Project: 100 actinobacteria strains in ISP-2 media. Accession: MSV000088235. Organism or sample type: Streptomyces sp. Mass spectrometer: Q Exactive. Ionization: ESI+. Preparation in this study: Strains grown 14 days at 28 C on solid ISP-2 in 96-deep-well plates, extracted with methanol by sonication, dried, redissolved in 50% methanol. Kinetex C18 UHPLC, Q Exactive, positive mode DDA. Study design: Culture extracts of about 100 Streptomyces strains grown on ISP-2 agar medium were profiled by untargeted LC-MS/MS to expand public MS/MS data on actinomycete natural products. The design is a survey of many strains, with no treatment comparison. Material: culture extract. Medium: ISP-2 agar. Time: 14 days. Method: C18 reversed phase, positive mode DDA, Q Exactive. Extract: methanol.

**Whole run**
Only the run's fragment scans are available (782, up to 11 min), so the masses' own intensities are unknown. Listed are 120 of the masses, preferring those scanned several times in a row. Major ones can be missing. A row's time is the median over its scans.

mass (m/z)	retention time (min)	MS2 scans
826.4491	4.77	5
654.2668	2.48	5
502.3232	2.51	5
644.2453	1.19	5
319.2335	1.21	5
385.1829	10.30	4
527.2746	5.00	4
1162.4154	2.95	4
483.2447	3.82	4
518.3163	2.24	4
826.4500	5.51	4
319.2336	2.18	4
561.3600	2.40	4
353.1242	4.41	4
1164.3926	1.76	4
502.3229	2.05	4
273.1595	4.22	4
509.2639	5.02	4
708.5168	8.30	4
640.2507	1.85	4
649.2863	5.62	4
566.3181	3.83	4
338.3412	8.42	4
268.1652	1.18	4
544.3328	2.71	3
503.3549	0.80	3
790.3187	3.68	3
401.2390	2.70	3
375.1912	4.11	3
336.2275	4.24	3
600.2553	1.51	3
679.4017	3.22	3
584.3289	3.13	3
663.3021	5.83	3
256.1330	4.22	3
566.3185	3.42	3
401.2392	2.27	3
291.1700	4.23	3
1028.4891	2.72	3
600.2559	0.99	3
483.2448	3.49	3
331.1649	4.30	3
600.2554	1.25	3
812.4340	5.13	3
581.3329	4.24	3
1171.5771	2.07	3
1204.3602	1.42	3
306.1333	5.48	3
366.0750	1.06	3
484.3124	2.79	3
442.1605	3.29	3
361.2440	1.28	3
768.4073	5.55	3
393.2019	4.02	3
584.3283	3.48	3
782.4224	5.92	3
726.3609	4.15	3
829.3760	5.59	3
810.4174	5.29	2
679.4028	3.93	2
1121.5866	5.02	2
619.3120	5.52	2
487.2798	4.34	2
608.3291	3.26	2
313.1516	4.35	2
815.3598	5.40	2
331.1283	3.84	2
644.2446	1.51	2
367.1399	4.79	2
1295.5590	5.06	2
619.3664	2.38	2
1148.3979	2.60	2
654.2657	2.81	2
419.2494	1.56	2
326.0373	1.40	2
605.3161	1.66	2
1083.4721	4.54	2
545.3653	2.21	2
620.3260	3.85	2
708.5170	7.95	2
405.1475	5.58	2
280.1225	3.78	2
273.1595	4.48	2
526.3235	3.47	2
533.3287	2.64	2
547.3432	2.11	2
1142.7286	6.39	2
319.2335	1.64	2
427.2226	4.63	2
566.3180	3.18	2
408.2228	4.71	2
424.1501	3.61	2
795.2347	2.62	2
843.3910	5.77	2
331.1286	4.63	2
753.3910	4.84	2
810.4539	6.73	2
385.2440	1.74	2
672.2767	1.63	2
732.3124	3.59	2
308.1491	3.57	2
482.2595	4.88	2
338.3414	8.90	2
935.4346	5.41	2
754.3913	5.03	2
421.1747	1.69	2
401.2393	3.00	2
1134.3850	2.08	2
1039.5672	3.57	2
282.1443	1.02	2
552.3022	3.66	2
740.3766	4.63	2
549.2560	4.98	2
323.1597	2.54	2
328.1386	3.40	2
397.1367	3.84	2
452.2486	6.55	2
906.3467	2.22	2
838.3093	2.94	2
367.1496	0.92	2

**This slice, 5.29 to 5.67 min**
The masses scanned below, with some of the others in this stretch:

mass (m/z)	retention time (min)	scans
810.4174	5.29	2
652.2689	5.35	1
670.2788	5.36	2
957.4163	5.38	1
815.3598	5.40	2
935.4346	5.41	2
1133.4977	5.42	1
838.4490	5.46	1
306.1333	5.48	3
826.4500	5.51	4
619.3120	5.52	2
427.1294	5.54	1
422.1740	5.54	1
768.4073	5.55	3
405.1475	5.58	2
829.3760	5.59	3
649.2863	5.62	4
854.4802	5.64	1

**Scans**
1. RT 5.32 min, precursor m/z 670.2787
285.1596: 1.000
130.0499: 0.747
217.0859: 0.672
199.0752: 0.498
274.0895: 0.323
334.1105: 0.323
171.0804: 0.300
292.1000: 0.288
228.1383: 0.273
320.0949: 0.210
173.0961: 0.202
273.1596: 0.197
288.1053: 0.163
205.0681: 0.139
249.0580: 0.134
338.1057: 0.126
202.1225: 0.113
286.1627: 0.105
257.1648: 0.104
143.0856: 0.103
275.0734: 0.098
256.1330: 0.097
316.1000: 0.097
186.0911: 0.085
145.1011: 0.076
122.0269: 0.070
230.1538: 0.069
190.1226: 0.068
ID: Small ions: 145.1011 C11H13+, 143.0856 C11H11+, 130.0499 C5H8NO3+. Formula: undetermined. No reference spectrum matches.

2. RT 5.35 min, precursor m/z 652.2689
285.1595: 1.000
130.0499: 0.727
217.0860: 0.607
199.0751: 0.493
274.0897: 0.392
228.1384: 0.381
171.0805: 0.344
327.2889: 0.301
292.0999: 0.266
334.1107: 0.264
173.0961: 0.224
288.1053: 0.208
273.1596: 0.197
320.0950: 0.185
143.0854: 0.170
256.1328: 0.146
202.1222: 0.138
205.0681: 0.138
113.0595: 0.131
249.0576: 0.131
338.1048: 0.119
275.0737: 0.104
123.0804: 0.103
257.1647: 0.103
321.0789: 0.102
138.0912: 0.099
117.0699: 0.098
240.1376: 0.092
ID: Small ions: 143.0854 C11H11+, 138.0912 C8H12NO+, 130.0499 C5H8NO3+, 123.0804 C8H11O+, 117.0699 C9H9+, 113.0595 C6H9O2+. Formula: undetermined. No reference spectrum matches.

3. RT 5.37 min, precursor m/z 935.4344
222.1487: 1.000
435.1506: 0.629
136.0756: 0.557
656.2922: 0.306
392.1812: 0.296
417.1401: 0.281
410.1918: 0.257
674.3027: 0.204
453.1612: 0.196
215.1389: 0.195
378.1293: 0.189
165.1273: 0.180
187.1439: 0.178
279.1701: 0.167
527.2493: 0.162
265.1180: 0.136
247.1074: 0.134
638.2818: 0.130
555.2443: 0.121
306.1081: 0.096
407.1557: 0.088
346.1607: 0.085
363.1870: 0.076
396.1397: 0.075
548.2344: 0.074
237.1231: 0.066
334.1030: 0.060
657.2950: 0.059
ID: Ion C42H63N8O16+, likely [M+H]+ of C42H62N8O16; structure open. Confidence 0.93.
Annotated peaks: 435.1506 C19H23N4O8+; 417.1401 C19H21N4O7+; 410.1918 C19H28N3O7+; 407.1557 C18H23N4O7+; 396.1397 C17H22N3O8+; 392.1812 C19H26N3O6+; 378.1293 C17H20N3O7+; 363.1870 C14H27N4O7+; 346.1607 C14H24N3O7+; 334.1030 C15H16N3O6+; 306.1081 C14H16N3O5+; 279.1701 C15H23N2O3+; 265.1180 C13H17N2O4+; 247.1074 C13H15N2O3+; 237.1231 C12H17N2O3+; 222.1487 C13H20NO2+; 215.1389 C10H19N2O3+; 187.1439 C9H19N2O2+; 165.1273 C11H17O+; 136.0756 C8H10NO+
Structure candidates for C42H62N8O16 [M+H]+, most likely first: 0.49 Sarpeptin B, CCC(C)CCC=CC=CC(=O)NCC(=O)NCC(=O)NC(C(=O)NC(Cc1ccc(O)cc1)C(=O)NC(C(=O)NC(CC(C)C)C(=O)NC(C(N)=O)C(O)C(=O)O)C(C)O)C(O)C(=O)O; 0.51 other

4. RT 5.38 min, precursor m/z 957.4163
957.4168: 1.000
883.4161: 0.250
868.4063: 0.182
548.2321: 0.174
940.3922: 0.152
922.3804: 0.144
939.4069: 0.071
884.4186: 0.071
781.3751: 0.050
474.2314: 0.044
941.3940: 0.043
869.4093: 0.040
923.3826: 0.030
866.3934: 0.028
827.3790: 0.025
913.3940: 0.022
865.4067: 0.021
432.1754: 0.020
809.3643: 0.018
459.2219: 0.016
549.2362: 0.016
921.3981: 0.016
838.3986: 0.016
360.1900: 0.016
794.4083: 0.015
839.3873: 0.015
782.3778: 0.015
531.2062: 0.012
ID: Elutes with scan 3, and together they fit one molecule, C42H62N8O16, as [M+H]+ there and [M+Na]+ here. That would make the ion C42H62N8NaO16+.
Annotated peaks: 957.4168 C42H62N8NaO16+ precursor; 940.3922 C42H59N7NaO16+ (loss of NH3); 939.4069 C42H60N8NaO15+ (loss of H2O); 883.4161 C40H60N8NaO13+ (loss of C2H2O3); 866.3934 C42H56N7O13+; 838.3986 C41H56N7O12+; 809.3643 C33H54N8NaO14+ (loss of C9H8O2)

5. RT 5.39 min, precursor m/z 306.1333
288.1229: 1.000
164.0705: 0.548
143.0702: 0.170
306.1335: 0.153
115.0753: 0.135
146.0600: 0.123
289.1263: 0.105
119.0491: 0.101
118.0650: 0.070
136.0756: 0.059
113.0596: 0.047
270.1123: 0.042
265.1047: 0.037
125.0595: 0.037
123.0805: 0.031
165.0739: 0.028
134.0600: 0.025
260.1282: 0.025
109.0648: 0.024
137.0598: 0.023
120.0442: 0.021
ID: Ion C16H20NO5+, likely [M+H]+ of C16H19NO5; structure open. Confidence 0.83.
Annotated peaks: 306.1335 C16H20NO5+ precursor; 288.1229 C16H18NO4+ (loss of H2O); 270.1123 C16H16NO3+ (loss of 2 H2O); 164.0705 C9H10NO2+ (loss of C7H10O3); 146.0600 C9H8NO+ (loss of C7H12O4); 143.0702 C7H11O3+ (loss of C9H9NO2); 136.0756 C8H10NO+ (loss of C8H10O4); 119.0491 C8H7O+ (loss of C8H13NO4); 118.0650 C8H8N+ (loss of C8H12O5); 115.0753 C6H11O2+ (loss of C10H9NO3); 113.0596 C6H9O2+ (loss of C10H11NO3)

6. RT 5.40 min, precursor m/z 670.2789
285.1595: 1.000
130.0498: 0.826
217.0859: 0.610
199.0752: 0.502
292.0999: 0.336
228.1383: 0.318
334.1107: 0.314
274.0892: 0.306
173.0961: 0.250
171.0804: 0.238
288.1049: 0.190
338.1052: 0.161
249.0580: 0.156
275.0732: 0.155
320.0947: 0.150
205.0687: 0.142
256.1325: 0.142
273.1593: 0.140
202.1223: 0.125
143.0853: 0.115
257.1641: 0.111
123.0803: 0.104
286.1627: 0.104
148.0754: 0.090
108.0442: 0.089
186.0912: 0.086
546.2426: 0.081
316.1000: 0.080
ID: Small ions: 143.0853 C11H11+, 130.0498 C5H8NO3+, 123.0803 C8H11O+, 108.0442 C6H6NO+. Formula: undetermined. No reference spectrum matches.

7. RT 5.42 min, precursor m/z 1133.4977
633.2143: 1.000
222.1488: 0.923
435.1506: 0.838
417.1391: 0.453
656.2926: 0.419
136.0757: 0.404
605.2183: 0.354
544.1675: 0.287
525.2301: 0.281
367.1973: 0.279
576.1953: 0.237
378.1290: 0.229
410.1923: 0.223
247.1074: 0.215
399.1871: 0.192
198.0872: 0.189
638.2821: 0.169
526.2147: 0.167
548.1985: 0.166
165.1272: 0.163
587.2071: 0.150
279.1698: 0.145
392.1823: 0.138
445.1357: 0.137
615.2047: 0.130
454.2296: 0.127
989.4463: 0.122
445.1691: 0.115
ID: Small ions: 165.1272 C11H17O+, 136.0757 C8H10NO+. Formula: undetermined. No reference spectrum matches.

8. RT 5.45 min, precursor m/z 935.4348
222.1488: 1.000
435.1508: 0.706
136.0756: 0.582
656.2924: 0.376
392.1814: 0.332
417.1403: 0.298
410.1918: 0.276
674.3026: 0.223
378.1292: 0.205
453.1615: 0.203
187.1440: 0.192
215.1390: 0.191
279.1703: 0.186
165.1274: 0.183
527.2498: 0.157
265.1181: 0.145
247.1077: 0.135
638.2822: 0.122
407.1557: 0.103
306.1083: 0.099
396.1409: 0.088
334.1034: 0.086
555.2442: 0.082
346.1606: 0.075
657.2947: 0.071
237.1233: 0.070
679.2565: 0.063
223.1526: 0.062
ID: Ion C42H63N8O16+, likely [M+H]+ of C42H62N8O16; structure open. Confidence 0.93.
Annotated peaks: 679.2565 C29H39N6O13+; 527.2498 C27H35N4O7+; 410.1918 C19H28N3O7+; 407.1557 C18H23N4O7+; 378.1292 C17H20N3O7+; 346.1606 C14H24N3O7+; 306.1083 C14H16N3O5+; 279.1703 C15H23N2O3+; 265.1181 C13H17N2O4+; 247.1077 C13H15N2O3+; 237.1233 C12H17N2O3+; 222.1488 C13H20NO2+; 215.1390 C10H19N2O3+; 187.1440 C9H19N2O2+; 165.1274 C11H17O+; 136.0756 C8H10NO+
Structure candidates for C42H62N8O16 [M+H]+, most likely first: 0.49 Sarpeptin B, CCC(C)CCC=CC=CC(=O)NCC(=O)NCC(=O)NC(C(=O)NC(Cc1ccc(O)cc1)C(=O)NC(C(=O)NC(CC(C)C)C(=O)NC(C(N)=O)C(O)C(=O)O)C(C)O)C(O)C(=O)O; 0.51 other

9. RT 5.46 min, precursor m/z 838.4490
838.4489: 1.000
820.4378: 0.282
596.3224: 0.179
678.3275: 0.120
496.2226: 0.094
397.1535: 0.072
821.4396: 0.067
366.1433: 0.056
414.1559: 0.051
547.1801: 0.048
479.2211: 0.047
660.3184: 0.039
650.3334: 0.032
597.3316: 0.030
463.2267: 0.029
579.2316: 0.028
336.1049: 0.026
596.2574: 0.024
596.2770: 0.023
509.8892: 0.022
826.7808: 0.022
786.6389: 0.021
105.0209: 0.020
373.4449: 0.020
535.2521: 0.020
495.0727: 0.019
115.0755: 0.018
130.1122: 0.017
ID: Mass differences fit H2O to 820.4378. Small ions: 115.0755 C6H11O2+. Formula: undetermined. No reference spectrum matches.

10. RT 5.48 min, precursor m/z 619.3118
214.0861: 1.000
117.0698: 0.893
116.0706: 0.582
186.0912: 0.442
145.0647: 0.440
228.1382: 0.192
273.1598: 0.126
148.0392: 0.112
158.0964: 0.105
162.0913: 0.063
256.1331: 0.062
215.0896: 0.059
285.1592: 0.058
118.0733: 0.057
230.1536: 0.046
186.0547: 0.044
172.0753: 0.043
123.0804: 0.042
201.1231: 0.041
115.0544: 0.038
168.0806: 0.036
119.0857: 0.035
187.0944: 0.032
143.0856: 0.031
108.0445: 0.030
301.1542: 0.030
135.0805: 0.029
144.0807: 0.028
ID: Small ions: 158.0964 C11H12N+, 117.0698 C9H9+, 116.0706 C5H10NO2+. Tentative formulas, best first: C34H43N4O7+ 0.17. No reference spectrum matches.

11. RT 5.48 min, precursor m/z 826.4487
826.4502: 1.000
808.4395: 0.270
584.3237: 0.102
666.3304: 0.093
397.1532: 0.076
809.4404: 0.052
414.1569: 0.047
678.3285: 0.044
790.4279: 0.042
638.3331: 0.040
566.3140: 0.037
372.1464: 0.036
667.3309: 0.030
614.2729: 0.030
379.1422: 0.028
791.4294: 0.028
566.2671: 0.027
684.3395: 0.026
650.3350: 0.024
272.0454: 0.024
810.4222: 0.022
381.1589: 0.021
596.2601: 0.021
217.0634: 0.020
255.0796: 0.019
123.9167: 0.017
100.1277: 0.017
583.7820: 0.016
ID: Mass differences fit H2O to 808.4395, 2 H2O to 790.4279. Formula: undetermined. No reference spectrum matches.

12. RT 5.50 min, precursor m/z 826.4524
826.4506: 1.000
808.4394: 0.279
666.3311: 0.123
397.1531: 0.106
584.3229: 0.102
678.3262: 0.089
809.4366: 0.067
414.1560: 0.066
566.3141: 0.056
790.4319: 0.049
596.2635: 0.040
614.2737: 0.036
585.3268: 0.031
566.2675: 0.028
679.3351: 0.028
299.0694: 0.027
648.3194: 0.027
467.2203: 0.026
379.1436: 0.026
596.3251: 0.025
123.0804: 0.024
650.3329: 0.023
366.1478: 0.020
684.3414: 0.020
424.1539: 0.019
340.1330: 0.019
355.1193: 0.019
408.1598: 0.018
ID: Mass differences fit 2 H2O to 790.4319. Small ions: 123.0804 C8H11O+. Formula: undetermined. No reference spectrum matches.

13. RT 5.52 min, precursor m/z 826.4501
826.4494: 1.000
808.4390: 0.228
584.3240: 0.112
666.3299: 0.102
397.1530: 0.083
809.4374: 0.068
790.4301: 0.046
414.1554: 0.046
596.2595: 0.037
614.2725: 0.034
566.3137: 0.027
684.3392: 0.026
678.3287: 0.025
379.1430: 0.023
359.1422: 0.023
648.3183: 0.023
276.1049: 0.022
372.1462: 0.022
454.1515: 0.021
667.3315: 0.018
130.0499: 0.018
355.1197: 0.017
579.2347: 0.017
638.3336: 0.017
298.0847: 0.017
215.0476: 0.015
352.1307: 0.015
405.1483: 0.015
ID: Mass differences fit H2O to 808.4390, 2 H2O to 790.4301. Small ions: 130.0499 C5H8NO3+. Formula: undetermined. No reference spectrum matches.

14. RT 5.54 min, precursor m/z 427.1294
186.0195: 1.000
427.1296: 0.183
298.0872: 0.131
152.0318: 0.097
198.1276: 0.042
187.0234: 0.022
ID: Tentative composition C20H24N2NaO5S+. Another ion of the same compound would help confirm this. Confidence 0.79.
Annotated peaks: 427.1296 C20H24N2NaO5S+ precursor; 298.0872 C15H17NNaO2S+ (loss of C5H7NO3); 186.0195 C5H9NNaO3S+; 152.0318 C5H7NNaO3+

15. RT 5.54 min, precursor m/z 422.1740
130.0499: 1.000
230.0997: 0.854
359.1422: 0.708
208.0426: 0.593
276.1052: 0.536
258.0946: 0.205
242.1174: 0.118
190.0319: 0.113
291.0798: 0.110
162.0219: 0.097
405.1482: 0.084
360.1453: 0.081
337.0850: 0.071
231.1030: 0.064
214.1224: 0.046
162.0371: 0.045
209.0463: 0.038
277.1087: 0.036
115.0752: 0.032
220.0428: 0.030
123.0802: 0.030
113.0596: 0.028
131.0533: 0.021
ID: Ion C20H28N3O5S+, likely [M+H]+ of C20H27N3O5S; structure open. Confidence 0.81.
Annotated peaks: 405.1482 C20H25N2O5S+ (loss of NH3); 359.1422 C19H23N2O3S+ (loss of CH5NO2); 337.0850 C15H17N2O5S+ (loss of C5H11N); 291.0798 C14H15N2O3S+ (loss of C6H13NO2); 276.1052 C15H18NO2S+ (loss of C5H10N2O3); 258.0946 C15H16NOS+ (loss of C5H12N2O4); 230.0997 C14H16NS+ (loss of C6H12N2O5); 214.1224 C14H16NO+; 208.0426 C10H10NO2S+; 190.0319 C10H8NOS+; 162.0371 C9H8NS+; 162.0219 C5H8NO3S+; 130.0499 C5H8NO3+

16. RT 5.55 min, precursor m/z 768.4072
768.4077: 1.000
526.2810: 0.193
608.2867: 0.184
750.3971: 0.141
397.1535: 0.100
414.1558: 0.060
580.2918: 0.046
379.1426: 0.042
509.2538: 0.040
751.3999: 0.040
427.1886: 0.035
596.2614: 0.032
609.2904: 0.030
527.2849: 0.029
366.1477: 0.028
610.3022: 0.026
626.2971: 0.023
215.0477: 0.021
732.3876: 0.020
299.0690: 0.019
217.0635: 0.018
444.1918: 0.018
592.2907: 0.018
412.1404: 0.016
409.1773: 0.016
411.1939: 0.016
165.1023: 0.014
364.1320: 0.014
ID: Mass differences fit H2O to 750.3971, 2 H2O to 732.3876. Small ions: 165.1023 C9H13N2O+. Formula: undetermined. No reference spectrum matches.

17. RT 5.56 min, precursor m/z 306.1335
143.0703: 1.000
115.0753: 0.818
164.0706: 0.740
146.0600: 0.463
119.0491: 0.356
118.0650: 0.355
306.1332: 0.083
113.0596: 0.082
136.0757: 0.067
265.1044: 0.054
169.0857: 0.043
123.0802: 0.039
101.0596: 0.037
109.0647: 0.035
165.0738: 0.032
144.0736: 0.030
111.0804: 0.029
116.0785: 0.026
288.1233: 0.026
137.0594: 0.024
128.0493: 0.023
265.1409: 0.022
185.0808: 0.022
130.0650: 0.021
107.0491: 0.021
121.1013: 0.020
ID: Ion C16H20NO5+, likely [M+H]+ of C16H19NO5; structure open. Confidence 0.84.
Annotated peaks: 306.1332 C16H20NO5+ precursor; 169.0857 C9H13O3+ (loss of C7H7NO2); 164.0706 C9H10NO2+ (loss of C7H10O3); 146.0600 C9H8NO+ (loss of C7H12O4); 143.0703 C7H11O3+ (loss of C9H9NO2); 136.0757 C8H10NO+ (loss of C8H10O4); 119.0491 C8H7O+ (loss of C8H13NO4); 118.0650 C8H8N+ (loss of C8H12O5); 115.0753 C6H11O2+ (loss of C10H9NO3); 113.0596 C6H9O2+ (loss of C10H11NO3)

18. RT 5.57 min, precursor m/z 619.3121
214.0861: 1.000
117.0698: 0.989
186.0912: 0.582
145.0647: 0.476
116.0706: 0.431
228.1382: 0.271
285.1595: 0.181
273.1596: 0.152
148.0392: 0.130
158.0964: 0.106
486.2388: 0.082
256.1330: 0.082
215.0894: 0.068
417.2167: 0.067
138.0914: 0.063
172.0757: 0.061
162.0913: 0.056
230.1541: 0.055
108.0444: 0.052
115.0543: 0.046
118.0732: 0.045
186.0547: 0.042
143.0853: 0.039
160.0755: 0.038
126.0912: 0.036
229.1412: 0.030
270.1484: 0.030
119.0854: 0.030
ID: Small ions: 158.0964 C11H12N+, 138.0914 C8H12NO+, 117.0698 C9H9+, 116.0706 C5H10NO2+, 108.0444 C6H6NO+. Tentative formulas, best first: C34H43N4O7+ 0.17. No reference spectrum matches.

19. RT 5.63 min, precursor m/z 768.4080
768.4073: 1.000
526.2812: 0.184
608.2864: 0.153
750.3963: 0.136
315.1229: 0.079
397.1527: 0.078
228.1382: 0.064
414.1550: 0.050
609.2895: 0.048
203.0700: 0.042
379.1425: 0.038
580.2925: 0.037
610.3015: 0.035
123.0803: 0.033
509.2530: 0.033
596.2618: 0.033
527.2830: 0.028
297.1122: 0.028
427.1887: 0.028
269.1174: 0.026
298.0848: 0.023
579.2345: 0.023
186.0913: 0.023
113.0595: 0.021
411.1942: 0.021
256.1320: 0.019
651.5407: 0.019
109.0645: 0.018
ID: Mass differences fit H2O to 750.3963. Small ions: 123.0803 C8H11O+, 113.0595 C6H9O2+, 109.0645 C7H9O+. Formula: undetermined. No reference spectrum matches.

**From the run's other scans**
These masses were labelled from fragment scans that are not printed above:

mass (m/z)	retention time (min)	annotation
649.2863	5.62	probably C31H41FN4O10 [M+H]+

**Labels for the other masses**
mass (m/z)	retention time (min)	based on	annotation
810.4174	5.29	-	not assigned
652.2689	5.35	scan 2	not assigned
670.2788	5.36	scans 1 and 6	not assigned
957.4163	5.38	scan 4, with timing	probably [M+Na]+ of the molecule that gives 935.4346 (C42H62N8O16)
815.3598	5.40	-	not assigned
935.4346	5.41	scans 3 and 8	probably C42H62N8O16 [M+H]+
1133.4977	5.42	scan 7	not assigned
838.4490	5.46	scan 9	not assigned
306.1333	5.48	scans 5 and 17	probably C16H19NO5 [M+H]+
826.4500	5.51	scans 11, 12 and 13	not assigned
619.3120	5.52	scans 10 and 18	not assigned
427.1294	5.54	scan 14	tentatively C20H24N2NaO5S+
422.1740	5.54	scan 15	probably C20H27N3O5S [M+H]+
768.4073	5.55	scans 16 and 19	not assigned
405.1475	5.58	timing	probably [M+H-NH3]+ of the molecule that gives 422.1740 (C20H27N3O5S)
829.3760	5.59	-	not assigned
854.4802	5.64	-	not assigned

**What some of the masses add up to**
- At 5.41 min, 2 masses probably come from one molecule, C42H62N8O16: 935.4346 [M+H]+ and 957.4163 [M+Na]+.
- At 5.54 min, 2 masses probably come from one molecule, C20H27N3O5S: 422.1740 [M+H]+ and 405.1475 [M+H-NH3]+.